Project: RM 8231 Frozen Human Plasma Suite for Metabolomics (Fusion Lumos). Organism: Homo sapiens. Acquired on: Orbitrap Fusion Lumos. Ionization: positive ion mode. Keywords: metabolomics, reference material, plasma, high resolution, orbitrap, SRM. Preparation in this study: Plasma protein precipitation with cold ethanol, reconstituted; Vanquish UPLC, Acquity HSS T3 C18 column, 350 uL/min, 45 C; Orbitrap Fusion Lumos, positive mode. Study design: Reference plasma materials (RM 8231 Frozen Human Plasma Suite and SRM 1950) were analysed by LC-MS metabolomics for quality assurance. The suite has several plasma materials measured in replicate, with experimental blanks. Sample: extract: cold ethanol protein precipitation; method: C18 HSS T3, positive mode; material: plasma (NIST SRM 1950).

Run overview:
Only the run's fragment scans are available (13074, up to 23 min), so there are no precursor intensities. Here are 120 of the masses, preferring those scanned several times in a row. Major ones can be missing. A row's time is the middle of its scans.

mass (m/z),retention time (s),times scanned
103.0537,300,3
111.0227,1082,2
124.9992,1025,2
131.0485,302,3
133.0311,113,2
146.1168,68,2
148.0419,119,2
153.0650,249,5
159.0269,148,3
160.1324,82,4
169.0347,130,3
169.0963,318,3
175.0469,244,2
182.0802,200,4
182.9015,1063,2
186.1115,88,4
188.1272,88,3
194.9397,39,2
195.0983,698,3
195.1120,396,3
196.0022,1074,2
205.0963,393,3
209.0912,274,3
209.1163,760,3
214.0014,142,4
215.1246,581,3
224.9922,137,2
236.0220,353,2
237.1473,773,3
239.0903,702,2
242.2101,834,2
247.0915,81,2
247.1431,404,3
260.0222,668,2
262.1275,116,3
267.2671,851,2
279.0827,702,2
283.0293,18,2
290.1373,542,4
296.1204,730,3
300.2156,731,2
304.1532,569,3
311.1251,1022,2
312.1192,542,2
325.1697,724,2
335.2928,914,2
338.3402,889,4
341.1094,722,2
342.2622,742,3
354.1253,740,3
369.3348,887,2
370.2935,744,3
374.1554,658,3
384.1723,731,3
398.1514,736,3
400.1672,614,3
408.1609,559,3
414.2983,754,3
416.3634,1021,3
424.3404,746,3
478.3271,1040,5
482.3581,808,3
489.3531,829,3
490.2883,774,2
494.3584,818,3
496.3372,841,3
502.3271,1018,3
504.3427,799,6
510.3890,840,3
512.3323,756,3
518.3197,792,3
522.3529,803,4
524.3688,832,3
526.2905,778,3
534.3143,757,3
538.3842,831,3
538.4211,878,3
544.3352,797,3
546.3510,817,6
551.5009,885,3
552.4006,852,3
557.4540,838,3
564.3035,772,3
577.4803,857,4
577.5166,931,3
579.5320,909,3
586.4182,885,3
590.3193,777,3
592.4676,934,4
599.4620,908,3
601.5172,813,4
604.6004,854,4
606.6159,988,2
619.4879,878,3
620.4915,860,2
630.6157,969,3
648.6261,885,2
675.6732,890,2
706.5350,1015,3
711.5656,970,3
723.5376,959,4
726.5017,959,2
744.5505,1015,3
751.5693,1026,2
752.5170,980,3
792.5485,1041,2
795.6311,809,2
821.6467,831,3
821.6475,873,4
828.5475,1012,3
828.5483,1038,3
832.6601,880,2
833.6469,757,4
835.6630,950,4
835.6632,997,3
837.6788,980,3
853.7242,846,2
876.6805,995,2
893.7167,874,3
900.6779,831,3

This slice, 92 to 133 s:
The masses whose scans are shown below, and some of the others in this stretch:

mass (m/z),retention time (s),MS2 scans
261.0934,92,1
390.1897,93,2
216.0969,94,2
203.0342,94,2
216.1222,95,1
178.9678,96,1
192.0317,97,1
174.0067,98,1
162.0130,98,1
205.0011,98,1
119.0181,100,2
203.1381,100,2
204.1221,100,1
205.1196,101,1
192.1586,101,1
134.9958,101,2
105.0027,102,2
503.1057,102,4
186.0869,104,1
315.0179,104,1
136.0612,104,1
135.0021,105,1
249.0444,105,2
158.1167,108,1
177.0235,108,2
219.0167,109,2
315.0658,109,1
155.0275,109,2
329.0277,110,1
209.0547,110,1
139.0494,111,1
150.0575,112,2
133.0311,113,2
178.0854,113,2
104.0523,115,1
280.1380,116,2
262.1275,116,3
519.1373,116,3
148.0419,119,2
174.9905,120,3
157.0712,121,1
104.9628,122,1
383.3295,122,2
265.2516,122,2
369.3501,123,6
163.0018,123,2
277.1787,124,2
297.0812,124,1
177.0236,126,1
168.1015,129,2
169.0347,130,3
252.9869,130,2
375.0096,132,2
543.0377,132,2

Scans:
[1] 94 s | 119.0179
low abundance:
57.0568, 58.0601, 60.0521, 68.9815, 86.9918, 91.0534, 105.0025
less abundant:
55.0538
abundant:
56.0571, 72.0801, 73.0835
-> Likely magnesium adduct ion: MgC2H7O4+. A better scan would help confirm this. Estimated probability 0.85.

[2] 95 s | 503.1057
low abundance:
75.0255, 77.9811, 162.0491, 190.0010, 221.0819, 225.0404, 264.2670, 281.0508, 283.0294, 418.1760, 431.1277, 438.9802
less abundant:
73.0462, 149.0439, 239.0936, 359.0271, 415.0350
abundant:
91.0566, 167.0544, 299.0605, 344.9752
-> Reads as siloxane background ion. Estimated probability 0.95.

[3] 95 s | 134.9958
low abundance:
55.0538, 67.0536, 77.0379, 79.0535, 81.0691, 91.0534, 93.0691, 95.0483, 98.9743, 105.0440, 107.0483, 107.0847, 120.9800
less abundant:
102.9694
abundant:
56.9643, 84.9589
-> Likely calcium adduct ion: CaC2H7O4+. Estimated probability 0.78.

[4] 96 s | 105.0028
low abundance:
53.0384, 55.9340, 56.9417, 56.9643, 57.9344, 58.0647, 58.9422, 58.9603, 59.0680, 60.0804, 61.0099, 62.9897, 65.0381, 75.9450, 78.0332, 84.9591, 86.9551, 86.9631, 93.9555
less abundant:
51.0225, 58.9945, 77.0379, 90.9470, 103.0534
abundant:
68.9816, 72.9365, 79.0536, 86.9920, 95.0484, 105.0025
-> Precursor loses H2O to 86.9920, 2 H2O to 68.9816. No confident formula. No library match.

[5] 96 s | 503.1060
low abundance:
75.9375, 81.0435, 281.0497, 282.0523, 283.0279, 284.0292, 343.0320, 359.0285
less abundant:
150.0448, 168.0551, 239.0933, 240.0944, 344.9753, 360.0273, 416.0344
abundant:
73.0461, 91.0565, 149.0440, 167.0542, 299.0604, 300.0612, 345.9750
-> Reads as siloxane background ion. Estimated probability 0.95.

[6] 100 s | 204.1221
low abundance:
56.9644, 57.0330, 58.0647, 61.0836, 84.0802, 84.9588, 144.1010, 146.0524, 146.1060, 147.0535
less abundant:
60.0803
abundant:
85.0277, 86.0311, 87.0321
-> Composition C9H18NO4+; not identified further.

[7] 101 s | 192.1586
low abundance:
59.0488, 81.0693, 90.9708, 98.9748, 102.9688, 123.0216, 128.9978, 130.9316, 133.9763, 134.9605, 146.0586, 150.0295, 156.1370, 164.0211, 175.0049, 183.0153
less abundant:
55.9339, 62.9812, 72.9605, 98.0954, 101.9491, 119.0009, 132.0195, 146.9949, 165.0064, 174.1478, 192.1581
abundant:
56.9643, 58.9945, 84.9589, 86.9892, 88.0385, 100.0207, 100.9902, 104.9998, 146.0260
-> Ion formula probably C9H22NO3+. This spectrum alone may not be enough to confirm it. Much of the strong signal is not assigned to this ion.

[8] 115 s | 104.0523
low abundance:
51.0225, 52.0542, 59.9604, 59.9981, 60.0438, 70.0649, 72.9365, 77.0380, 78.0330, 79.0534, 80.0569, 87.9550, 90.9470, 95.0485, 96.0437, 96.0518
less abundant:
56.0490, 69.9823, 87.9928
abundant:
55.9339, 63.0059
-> Ion formula probably C4H10NS+. May be an in-source fragment. Much of the strong signal is not assigned to this ion.

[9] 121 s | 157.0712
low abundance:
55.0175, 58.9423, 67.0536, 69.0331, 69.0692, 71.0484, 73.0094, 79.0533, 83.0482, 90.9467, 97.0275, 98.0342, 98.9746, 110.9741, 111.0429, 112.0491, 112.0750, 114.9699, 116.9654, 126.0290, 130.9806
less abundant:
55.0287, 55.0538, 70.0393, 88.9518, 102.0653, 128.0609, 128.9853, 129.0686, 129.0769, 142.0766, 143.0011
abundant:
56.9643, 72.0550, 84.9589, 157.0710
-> Composition C5H9N4O2+; not identified further. May be an in-source fragment.

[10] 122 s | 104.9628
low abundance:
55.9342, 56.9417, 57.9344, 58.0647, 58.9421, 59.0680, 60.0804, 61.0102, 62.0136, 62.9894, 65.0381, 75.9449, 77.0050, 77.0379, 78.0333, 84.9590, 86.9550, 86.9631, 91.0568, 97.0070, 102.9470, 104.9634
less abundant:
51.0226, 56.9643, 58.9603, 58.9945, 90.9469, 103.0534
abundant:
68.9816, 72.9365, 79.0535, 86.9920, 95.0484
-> Precursor loses CH4O to 72.9365. No confident formula. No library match.

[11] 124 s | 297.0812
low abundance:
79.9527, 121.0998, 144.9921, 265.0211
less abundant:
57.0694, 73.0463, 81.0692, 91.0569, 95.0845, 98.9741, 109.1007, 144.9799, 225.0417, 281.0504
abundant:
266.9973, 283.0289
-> Low-mass fragments fit 95.0845 C7H11+, 81.0692 C6H9+, 57.0694 C4H9+. No confident formula. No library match.

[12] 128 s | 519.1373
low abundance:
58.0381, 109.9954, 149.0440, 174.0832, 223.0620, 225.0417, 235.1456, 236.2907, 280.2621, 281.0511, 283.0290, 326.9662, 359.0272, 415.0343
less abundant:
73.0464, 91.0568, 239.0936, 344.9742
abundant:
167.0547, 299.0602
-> Reads as siloxane background ion. Estimated probability 0.95.

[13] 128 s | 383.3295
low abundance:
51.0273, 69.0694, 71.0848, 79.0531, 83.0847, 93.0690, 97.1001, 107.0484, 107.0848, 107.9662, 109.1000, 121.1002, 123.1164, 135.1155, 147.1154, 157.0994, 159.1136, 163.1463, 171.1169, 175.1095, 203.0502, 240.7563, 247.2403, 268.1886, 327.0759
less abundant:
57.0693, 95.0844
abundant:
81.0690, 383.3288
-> Tentatively 3,5-cholestadien-7-one, CC(C)CCCC(C)C1CCC2C3C(=O)C=C4C=CCCC4(C)C3CCC12C or a related isomer (C27H42O, [M+H]+). Estimated probability 0.51. Likely class: Steroids and steroid derivatives.
Possible structures for C27H42O [M+H]+ (probability):
  3,5-cholestadien-7-one, CC(C)CCCC(C)C1CCC2C3C(=O)C=C4C=CCCC4(C)C3CCC12C (41%)
  CC(C)CCCC(C)C1CCC2C3=CC=C4CC(=O)CCC4(C)C3CCC21C (20%)
  CC(C)CCCC(C)C1CCC2C3=CC(=O)C4CC=CCC4(C)C3CCC21C (6%)
  other (33%)
Annotated peaks:
  57.0693 C4H9+
  69.0694 C5H9+
  71.0848 C5H11+
  79.0531 C6H7+
  81.0690 C6H9+
  83.0847 C6H11+
  93.0690 C7H9+
  95.0844 C7H11+
  97.1001 C7H13+
  107.0484 C7H7O+
  107.0848 C8H11+
  109.1000 C8H13+
  121.1002 C9H13+
  123.1164 C9H15+
  135.1155 C10H15+
  147.1154 C11H15+
  157.0994 C12H13+
  163.1463 C12H19+
  175.1095 C12H15O+
  247.2403 C18H31+
  383.3288 precursor

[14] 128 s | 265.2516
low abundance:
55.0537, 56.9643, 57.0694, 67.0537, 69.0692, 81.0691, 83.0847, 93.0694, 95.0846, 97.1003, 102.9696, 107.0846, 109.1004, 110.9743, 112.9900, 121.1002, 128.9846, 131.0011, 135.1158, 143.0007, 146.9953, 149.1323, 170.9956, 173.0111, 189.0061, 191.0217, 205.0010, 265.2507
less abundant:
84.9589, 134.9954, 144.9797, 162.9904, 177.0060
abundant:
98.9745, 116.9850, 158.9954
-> Composition C18H33O+; not identified further. Much of the strong signal is not assigned to this ion.

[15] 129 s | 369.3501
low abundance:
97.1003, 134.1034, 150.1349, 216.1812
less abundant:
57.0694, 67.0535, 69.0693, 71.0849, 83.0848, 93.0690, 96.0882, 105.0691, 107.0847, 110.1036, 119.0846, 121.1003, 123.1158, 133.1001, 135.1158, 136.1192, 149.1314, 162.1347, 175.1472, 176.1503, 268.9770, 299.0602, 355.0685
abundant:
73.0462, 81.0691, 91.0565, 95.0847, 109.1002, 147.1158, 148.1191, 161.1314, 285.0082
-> Ion formula probably C27H45+. A better scan would help confirm this. Estimated probability 0.83.
Annotated peaks:
  57.0694 C4H9+
  67.0535 C5H7+
  69.0693 C5H9+
  71.0849 C5H11+
  81.0691 C6H9+
  83.0848 C6H11+
  93.0690 C7H9+
  95.0847 C7H11+
  97.1003 C7H13+
  105.0691 C8H9+
  107.0847 C8H11+
  109.1002 C8H13+
  119.0846 C9H11+
  121.1003 C9H13+
  123.1158 C9H15+
  133.1001 C10H13+
  135.1158 C10H15+
  147.1158 C11H15+
  149.1314 C11H17+
  161.1314 C12H17+
  175.1472 C13H19+

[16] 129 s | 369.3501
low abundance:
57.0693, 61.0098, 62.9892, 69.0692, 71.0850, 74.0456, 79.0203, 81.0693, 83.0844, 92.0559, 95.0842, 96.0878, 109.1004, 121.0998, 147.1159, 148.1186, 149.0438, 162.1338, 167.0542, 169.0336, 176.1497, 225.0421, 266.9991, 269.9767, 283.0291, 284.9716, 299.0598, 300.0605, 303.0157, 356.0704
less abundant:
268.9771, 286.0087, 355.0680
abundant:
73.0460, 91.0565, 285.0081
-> Reads as siloxane background ion. Estimated probability 0.95.

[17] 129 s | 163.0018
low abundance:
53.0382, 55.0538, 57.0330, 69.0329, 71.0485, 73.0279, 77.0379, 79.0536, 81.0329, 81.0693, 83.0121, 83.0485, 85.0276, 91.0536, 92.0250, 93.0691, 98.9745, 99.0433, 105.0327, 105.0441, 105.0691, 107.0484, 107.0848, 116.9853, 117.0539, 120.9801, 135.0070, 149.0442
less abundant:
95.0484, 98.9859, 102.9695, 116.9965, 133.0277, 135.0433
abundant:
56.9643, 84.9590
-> Likely calcium adduct ion: CaC2H7N2O4+. Estimated probability 0.62.

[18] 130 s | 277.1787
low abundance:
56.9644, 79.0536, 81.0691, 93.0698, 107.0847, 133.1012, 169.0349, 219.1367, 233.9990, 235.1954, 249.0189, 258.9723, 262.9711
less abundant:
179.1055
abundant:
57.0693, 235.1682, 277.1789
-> Tentatively (2,6-ditert-butyl-4-formylphenyl) acetate, CC(=O)Oc1c(C(C)(C)C)cc(C=O)cc1C(C)(C)C or a related isomer (C17H24O3, [M+H]+). Estimated probability 0.50.
Possible structures for C17H24O3 [M+H]+ (probability):
  (2,6-ditert-butyl-4-formylphenyl) acetate, CC(=O)Oc1c(C(C)(C)C)cc(C=O)cc1C(C)(C)C (29%)
  (2,4-ditert-butyl-6-formylphenyl) acetate, CC(=O)Oc1c(C=O)cc(C(C)(C)C)cc1C(C)(C)C (5%)
  (3,6-ditert-butyl-2-formylphenyl) acetate, CC(=O)Oc1c(C(C)(C)C)ccc(C(C)(C)C)c1C=O (3%)
  CC(=O)OC=C1C=C(C(C)(C)C)C(=O)C(C(C)(C)C)=C1 (3%)
  other (60%)
Annotated peaks:
  57.0693 C4H9+
  179.1055 C11H15O2+ (loss of C6H10O)
  219.1367 C14H19O2+ (loss of C3H6O)
  235.1682 C15H23O2+ (loss of C2H2O)
  277.1789 precursor

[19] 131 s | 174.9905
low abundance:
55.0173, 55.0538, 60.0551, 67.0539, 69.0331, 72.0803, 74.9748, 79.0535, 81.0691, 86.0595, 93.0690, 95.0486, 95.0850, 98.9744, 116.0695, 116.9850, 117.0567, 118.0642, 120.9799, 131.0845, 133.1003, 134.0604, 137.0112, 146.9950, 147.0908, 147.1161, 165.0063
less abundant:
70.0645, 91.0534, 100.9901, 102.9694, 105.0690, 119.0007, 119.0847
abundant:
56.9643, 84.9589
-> Likely calcium adduct ion: CaC4H7O5+. A better scan would help confirm this. Estimated probability 0.91.

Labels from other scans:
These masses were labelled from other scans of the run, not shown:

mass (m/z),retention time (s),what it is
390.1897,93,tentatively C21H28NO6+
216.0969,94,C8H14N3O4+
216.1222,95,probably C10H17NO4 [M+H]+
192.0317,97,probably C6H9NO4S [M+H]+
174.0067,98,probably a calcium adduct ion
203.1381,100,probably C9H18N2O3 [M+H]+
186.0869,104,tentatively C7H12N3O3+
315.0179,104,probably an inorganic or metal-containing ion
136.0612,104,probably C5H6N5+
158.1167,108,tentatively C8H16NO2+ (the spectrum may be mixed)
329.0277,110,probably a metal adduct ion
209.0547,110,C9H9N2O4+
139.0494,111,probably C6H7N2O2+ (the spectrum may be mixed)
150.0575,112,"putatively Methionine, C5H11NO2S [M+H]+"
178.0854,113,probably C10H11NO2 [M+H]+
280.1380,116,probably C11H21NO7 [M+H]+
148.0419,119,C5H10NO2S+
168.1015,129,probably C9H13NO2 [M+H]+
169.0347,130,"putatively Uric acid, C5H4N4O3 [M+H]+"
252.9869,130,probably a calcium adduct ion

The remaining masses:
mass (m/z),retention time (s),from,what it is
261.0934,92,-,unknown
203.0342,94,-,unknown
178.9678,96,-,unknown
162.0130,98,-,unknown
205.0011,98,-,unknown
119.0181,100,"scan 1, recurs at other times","probably a magnesium adduct ion (perhaps background, or a peak's tail)"
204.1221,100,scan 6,probably C9H18NO4+
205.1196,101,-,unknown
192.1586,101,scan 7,tentatively C9H22NO3+ (the spectrum may be mixed)
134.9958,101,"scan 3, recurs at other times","probably a calcium adduct ion (perhaps background, or a peak's tail)"
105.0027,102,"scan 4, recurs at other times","unknown (perhaps background, or a peak's tail)"
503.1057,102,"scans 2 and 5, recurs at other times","probably a siloxane background ion (perhaps background, or a peak's tail)"
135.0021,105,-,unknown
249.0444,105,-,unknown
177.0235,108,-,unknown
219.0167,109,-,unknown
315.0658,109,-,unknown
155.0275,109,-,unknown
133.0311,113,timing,probably [M+H-NH3]+ of the molecule that gives 150.0575 (putatively Methionine)
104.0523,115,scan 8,tentatively C4H10NS+ (the spectrum may be mixed)
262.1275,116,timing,probably [M+H-H2O]+ of the molecule that gives 280.1380 (C11H21NO7)
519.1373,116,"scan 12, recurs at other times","probably a siloxane background ion (perhaps background, or a peak's tail)"
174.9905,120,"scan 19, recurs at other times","probably a calcium adduct ion (perhaps background, or a peak's tail)"
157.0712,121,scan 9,probably C5H9N4O2+
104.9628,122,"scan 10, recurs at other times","unknown (perhaps background, or a peak's tail)"
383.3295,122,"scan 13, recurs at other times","tentatively 3,5-cholestadien-7-one or an isomer, C27H42O [M+H]+ (perhaps background, or a peak's tail)"
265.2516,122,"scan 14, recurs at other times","probably C18H33O+ (the spectrum may be mixed) (perhaps background, or a peak's tail)"
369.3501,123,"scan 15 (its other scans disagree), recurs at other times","tentatively C27H45+ (perhaps background, or a peak's tail)"
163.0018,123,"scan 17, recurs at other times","probably a calcium adduct ion (perhaps background, or a peak's tail)"
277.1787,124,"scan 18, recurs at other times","tentatively (2,6-ditert-butyl-4-formylphenyl) acetate or an isomer, C17H24O3 [M+H]+, usually a lab contaminant (perhaps background, or a peak's tail)"
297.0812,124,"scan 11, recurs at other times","unknown (perhaps background, or a peak's tail)"
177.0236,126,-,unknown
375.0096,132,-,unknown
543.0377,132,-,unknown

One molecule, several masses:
- At 112 s, 2 masses probably come from one molecule, putatively Methionine (C5H11NO2S): 150.0575 [M+H]+ and 133.0311 [M+H-NH3]+.
- At 116 s, 2 masses probably come from one molecule, C11H21NO7: 280.1380 [M+H]+ and 262.1275 [M+H-H2O]+.